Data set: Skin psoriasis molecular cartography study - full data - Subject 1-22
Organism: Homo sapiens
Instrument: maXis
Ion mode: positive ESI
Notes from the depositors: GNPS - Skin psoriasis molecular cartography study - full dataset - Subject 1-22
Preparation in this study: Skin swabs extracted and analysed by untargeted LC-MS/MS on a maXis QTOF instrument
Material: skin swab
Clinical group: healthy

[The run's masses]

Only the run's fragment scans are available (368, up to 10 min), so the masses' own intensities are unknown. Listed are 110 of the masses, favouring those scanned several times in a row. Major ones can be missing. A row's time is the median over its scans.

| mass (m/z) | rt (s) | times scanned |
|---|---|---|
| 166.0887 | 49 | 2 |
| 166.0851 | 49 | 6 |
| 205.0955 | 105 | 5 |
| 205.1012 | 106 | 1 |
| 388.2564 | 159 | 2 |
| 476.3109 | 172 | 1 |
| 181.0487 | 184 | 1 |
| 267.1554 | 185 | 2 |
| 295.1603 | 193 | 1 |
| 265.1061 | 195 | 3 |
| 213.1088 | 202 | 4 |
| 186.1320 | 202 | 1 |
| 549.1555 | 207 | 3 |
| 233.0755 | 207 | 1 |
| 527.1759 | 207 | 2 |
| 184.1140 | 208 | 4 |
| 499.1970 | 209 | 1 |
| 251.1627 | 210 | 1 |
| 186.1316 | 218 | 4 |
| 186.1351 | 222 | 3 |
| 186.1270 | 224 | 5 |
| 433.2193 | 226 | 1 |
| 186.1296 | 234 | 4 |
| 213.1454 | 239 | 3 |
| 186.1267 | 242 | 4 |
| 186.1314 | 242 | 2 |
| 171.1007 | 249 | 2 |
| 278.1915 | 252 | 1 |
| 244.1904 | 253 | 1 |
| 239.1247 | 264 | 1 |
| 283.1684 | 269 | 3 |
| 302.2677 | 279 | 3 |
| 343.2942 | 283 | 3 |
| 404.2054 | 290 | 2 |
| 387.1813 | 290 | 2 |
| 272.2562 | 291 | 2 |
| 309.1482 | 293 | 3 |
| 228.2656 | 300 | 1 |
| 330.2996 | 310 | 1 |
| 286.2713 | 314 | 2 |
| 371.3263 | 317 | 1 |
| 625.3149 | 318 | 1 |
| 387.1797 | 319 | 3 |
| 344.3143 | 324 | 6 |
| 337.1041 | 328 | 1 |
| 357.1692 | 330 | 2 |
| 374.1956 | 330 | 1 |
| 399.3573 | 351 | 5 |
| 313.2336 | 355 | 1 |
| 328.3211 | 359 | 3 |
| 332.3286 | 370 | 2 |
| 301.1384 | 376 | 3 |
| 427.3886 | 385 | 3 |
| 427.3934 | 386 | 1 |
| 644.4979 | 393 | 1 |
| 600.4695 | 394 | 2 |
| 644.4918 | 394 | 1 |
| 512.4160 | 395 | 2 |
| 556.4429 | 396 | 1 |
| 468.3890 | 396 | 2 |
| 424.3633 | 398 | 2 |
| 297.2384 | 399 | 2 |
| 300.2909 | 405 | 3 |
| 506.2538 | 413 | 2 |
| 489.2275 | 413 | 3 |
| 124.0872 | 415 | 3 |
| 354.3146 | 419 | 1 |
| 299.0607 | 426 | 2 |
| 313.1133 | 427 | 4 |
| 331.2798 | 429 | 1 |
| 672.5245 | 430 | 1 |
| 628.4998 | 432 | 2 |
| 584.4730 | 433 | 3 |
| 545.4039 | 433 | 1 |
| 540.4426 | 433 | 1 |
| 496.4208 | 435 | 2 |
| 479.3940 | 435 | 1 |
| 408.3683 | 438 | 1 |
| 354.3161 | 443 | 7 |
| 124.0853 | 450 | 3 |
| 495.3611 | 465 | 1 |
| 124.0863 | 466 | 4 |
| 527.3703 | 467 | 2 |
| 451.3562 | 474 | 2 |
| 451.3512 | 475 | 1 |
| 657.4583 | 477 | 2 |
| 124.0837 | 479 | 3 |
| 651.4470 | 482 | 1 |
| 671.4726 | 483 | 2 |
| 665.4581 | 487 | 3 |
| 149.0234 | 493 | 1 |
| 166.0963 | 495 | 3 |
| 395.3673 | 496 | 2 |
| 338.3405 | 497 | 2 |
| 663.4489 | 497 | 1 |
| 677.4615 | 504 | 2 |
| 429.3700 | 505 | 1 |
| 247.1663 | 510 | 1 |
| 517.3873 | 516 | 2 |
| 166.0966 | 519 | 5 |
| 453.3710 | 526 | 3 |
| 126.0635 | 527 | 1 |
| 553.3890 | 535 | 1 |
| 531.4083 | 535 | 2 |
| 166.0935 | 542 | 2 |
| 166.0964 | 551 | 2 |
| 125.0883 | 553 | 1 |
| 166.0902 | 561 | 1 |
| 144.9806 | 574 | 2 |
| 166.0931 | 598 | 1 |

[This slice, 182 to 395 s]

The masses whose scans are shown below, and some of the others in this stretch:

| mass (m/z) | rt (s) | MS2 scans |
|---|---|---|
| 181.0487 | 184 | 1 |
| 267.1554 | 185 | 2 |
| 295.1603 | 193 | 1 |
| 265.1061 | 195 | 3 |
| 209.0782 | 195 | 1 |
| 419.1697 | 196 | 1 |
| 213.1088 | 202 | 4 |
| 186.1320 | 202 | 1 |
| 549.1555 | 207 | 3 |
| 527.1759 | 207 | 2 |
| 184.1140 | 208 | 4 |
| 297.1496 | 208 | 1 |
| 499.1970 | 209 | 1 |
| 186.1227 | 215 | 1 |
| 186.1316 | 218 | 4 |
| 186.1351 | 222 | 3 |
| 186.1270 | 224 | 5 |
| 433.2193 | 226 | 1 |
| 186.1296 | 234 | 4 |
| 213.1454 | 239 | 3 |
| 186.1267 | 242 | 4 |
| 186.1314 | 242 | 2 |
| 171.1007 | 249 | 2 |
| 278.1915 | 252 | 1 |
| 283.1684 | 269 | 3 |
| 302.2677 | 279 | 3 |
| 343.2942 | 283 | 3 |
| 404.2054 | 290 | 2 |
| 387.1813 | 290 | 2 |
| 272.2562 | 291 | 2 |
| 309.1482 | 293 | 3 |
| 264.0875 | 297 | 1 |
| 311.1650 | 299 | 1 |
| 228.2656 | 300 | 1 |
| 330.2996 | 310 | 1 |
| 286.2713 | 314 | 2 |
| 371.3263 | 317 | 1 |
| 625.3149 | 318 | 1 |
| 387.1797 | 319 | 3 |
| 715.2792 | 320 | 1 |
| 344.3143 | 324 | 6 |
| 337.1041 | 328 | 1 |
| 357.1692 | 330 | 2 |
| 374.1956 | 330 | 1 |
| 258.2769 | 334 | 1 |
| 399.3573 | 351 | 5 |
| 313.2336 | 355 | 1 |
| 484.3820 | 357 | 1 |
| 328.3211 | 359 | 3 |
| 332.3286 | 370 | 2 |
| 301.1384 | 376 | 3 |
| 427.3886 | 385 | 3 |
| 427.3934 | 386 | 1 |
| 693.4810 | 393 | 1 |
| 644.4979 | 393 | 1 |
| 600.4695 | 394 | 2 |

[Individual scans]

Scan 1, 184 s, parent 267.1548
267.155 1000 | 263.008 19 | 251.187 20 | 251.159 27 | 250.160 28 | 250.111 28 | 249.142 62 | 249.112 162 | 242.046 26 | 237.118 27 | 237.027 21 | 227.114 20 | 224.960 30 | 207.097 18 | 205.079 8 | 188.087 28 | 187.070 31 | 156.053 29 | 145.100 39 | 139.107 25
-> Tentative composition C13H24NaO4+. This scan alone may not settle the call.

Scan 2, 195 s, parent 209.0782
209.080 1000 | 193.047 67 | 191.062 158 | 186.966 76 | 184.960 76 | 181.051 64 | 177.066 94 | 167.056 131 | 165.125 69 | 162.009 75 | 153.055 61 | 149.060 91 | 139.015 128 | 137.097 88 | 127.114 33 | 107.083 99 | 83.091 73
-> Tentative composition C9H14NaO4+. This scan alone may not settle the call.

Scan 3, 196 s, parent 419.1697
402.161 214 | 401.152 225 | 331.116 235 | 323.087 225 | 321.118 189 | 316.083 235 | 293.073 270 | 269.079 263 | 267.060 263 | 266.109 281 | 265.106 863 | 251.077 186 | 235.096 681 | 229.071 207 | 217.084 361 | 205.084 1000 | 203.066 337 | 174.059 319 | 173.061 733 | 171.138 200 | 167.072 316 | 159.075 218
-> [M+H]+ of C22H26O8; best candidate, uncertain: syringaresinol, COc1cc(C2OCC3C(c4cc(OC)c(O)c(OC)c4)OCC23)cc(OC)c1O. Likely class: Furanoid lignans.
Peaks: 331.116 C18H19O6+ | 269.079 C16H13O4+ | 265.106 C14H17O5+ | 251.077 C9H15O8+ | 235.096 C13H15O4+ | 229.071 C10H13O6+ | 217.084 C13H13O3+ | 205.084 C12H13O3+ | 173.061 C11H9O2+ | 171.138 C10H19O2+
Structure candidates, most likely first: 0.58 syringaresinol, COc1cc(C2OCC3C(c4cc(OC)c(O)c(OC)c4)OCC23)cc(OC)c1O as [M+H]+ | 0.05 COc1cc(C2OC(c3cc(OC)c(O)c(OC)c3)C(CO)C2CO)cc(OC)c1O as [M+H-H2O]+ | 0.37 something else

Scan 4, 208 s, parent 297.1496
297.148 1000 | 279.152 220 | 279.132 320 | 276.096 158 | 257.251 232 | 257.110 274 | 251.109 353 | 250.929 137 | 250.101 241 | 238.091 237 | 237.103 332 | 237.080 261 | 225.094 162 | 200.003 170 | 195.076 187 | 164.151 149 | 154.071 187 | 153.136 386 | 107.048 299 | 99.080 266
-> Tentative composition C19H21O3+. This scan alone may not settle the call. Much of the strong signal is not assigned to this ion.

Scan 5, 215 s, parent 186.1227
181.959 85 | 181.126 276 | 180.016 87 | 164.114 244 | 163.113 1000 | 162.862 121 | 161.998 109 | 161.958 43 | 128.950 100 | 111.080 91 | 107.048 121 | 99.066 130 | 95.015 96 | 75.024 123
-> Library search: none. No confident formula.

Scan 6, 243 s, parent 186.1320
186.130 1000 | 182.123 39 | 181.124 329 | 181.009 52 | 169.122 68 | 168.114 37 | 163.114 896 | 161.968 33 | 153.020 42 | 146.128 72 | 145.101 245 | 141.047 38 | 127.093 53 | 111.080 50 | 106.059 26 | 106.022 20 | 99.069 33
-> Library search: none. No confident formula.

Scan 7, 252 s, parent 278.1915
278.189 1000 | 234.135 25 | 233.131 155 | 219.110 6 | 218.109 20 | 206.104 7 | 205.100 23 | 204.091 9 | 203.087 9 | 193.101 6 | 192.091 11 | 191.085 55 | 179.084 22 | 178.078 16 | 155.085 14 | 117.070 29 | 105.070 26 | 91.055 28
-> Tentative composition C20H24N+. This scan alone may not settle the call.
Peaks: 278.189 precursor | 233.131 C18H17+ | 218.109 C17H14+• | 205.100 C16H13+ | 191.085 C15H11+ | 179.084 C14H11+ | 178.078 C14H10+• | 155.085 C12H11+ | 117.070 C9H9+ | 105.070 C8H9+ | 91.055 C7H7+

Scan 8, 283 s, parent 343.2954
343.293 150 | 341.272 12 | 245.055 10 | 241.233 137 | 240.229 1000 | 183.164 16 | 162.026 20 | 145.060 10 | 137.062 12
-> Ion formula C19H39N2O3+; adduct and structure open. This scan alone may not settle the call. Much of the strong signal is not assigned to this ion.

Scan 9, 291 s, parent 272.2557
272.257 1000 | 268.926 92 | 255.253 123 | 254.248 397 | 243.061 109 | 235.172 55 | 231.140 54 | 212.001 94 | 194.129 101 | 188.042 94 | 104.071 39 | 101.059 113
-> Ion formula C16H34NO2+; adduct and structure open. This scan alone may not settle the call.

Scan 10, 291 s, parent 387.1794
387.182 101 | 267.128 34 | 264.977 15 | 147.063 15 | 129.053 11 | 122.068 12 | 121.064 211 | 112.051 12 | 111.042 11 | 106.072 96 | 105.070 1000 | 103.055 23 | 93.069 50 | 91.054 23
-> [M+H]+ of C22H26O6; best candidate, uncertain: Cc1ccc(C2OC3COC(c4ccc(C)cc4)OC3C(C(O)CO)O2)cc1.
Peaks: 387.182 precursor | 121.064 C8H9O+ | 105.070 C8H9+ | 93.069 C7H9+
Structure candidates for C22H26O6 [M+H]+, most likely first: 0.51 Cc1ccc(C2OC3COC(c4ccc(C)cc4)OC3C(C(O)CO)O2)cc1 | 0.05 Cc1ccc(C2OCC(C3OC(c4ccc(C)cc4)OC3C(O)CO)O2)cc1 | 0.04 Cc1ccc(C2OCC(C(O)C(O)C3COC(c4ccc(C)cc4)O3)O2)cc1 | 0.40 something else

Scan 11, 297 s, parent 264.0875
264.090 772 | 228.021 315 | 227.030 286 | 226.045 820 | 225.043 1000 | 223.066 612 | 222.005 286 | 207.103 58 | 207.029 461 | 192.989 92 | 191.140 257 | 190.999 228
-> Reads as siloxane background ion.

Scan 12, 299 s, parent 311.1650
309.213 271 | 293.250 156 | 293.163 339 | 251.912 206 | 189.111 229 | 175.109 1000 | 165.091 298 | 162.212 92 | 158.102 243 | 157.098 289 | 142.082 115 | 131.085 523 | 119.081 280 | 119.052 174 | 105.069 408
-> Ion formula C20H23O3+; adduct and structure open. This scan alone may not settle the call. Much of the strong signal is not assigned to this ion.

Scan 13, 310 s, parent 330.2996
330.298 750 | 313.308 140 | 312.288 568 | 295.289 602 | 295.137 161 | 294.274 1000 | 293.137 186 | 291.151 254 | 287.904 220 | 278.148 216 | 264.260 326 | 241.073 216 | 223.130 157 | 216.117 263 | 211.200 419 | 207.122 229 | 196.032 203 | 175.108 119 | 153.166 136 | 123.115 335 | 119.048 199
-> Tentative composition C19H40NO3+.

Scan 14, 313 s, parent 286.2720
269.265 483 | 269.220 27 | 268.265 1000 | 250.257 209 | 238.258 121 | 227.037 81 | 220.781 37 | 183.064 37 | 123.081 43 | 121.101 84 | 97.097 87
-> Likely formula C17H35NO2 ([M+H]+, ion C17H36NO2+). This scan alone may not settle the call.
Peaks: 268.265 C17H34NO+ | 123.081 C8H11O+ | 121.101 C9H13+

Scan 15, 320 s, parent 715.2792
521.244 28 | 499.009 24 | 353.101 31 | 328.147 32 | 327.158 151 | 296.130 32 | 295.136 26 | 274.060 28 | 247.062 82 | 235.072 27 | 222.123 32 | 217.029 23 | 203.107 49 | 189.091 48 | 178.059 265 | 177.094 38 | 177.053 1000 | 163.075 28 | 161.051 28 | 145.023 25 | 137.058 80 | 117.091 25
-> Tentative composition C40H43O12+. This scan alone may not settle the call.

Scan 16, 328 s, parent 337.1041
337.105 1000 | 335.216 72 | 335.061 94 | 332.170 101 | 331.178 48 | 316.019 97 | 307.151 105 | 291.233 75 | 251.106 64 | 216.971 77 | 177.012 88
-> Tentative composition C18H18NaO5+. Another ion of the same compound would help confirm this.

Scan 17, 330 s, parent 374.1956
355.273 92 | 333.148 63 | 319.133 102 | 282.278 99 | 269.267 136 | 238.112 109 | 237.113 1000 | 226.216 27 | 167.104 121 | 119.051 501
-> Tentative composition C21H28NO5+. Another ion of the same compound would help confirm this.
Peaks: 237.113 C13H17O4+

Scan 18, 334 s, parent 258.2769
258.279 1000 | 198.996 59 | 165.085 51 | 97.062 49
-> Tentative composition C16H36NO+. This scan alone may not settle the call.

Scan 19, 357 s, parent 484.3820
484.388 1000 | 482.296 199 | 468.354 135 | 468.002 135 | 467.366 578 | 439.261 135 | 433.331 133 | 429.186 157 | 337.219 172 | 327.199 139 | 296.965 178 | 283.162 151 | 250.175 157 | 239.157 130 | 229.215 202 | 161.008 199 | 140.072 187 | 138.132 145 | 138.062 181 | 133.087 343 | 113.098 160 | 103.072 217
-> Ion formula C24H54NO8+; adduct and structure open. This scan alone may not settle the call.

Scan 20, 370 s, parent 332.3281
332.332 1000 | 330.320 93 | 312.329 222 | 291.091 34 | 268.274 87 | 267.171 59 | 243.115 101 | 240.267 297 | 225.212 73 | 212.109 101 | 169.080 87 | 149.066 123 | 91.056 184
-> Ion formula C23H42N+; adduct and structure open. This scan alone may not settle the call.

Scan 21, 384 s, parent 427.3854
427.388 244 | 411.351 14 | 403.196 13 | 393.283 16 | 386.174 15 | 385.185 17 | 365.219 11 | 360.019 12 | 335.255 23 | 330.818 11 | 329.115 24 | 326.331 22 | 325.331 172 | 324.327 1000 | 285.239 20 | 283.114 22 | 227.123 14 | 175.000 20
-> Ion formula C25H51N2O3+; adduct and structure open. This scan alone may not settle the call.
Peaks: 427.388 precursor | 324.327 C21H42NO+
Structure candidates for C25H50N2O3 [M+H]+, most likely first: 0.47 carboxymethyl-dimethyl-[3-(octadecanoylamino)propyl]azanium, CCCCCCCCCCCCCCCCCC(=O)NCCC[N+](C)(C)CC(=O)[O-] | 0.03 CC(C)CCCCCCCCCCCCCCC(=O)NCCC[N+](C)(C)CC(=O)[O-] | 0.50 something else

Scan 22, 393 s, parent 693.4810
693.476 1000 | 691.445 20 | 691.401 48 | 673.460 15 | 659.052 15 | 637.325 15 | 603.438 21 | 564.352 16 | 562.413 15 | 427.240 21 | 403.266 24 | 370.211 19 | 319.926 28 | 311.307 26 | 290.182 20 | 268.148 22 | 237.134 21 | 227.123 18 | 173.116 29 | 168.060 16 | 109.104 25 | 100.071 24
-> Tentative composition C34H70NaO12+. Another ion of the same compound would help confirm this.

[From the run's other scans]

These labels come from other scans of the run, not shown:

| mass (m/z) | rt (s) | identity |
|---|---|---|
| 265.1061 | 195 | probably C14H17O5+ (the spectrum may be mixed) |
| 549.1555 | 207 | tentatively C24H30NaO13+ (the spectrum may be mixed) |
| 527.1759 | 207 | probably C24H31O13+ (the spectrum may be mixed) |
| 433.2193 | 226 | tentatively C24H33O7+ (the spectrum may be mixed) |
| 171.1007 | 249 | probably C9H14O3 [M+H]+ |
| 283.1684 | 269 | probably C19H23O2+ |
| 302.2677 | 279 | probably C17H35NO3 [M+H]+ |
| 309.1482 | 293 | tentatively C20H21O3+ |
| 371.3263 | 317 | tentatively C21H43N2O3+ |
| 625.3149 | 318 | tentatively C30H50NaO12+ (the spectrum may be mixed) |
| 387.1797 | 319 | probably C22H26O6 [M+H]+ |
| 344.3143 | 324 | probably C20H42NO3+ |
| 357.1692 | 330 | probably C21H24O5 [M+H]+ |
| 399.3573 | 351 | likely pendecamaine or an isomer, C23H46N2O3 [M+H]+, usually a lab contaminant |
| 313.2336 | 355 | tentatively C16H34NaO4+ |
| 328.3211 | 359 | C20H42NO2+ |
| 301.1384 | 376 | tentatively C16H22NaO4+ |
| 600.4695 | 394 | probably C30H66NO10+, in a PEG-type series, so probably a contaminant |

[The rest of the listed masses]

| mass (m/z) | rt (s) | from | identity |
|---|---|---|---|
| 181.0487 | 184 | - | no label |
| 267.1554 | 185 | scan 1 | tentatively C13H24NaO4+ |
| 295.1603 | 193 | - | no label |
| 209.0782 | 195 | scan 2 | tentatively C9H14NaO4+ |
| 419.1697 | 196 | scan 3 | tentatively syringaresinol, C22H26O8 [M+H]+ |
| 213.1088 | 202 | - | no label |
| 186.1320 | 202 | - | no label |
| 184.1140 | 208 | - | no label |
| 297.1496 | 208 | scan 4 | tentatively C19H21O3+ (the spectrum may be mixed) |
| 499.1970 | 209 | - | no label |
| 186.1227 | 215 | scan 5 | no label |
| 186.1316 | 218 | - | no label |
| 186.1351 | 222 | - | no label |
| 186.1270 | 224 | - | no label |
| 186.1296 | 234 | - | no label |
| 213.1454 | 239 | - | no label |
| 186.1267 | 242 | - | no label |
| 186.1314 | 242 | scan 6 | no label |
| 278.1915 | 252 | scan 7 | tentatively C20H24N+ |
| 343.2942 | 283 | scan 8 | probably C19H39N2O3+ (the spectrum may be mixed) |
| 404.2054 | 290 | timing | probably [M+NH4]+ of the molecule that gives 387.1813 (C22H26O6) |
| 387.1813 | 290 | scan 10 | tentatively Cc1ccc(C2OC3COC(c4ccc(C)cc4)OC3C(C(O)CO)O2)cc1, C22H26O6 [M+H]+ |
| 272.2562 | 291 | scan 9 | probably C16H34NO2+ |
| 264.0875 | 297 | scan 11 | probably a siloxane background ion |
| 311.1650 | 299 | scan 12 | probably C20H23O3+ (the spectrum may be mixed) |
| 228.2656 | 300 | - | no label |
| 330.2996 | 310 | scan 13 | tentatively C19H40NO3+ |
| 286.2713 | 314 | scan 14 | probably C17H35NO2 [M+H]+ |
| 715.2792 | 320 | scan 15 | tentatively C40H43O12+ |
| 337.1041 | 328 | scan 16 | tentatively C18H18NaO5+ |
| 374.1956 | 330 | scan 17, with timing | probably [M+NH4]+ of the molecule that gives 357.1692 (C21H24O5) |
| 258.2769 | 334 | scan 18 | tentatively C16H36NO+ |
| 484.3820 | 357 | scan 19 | probably C24H54NO8+ |
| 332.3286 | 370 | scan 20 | probably C23H42N+ |
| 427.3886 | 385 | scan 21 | probably C25H51N2O3+ |
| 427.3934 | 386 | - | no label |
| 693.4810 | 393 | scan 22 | tentatively C34H70NaO12+ |
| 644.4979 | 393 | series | likely an ethoxylated polymer, in a series 44.026 Da apart in neutral mass |

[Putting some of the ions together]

- At 290 s, 2 masses probably come from one molecule, tentatively Cc1ccc(C2OC3COC(c4ccc(C)cc4)OC3C(C(O)CO)O2)cc1 (C22H26O6): 387.1813 [M+H]+ and 404.2054 [M+NH4]+.
- At 330 s, 2 masses probably come from one molecule, C21H24O5: 357.1692 [M+H]+ and 374.1956 [M+NH4]+.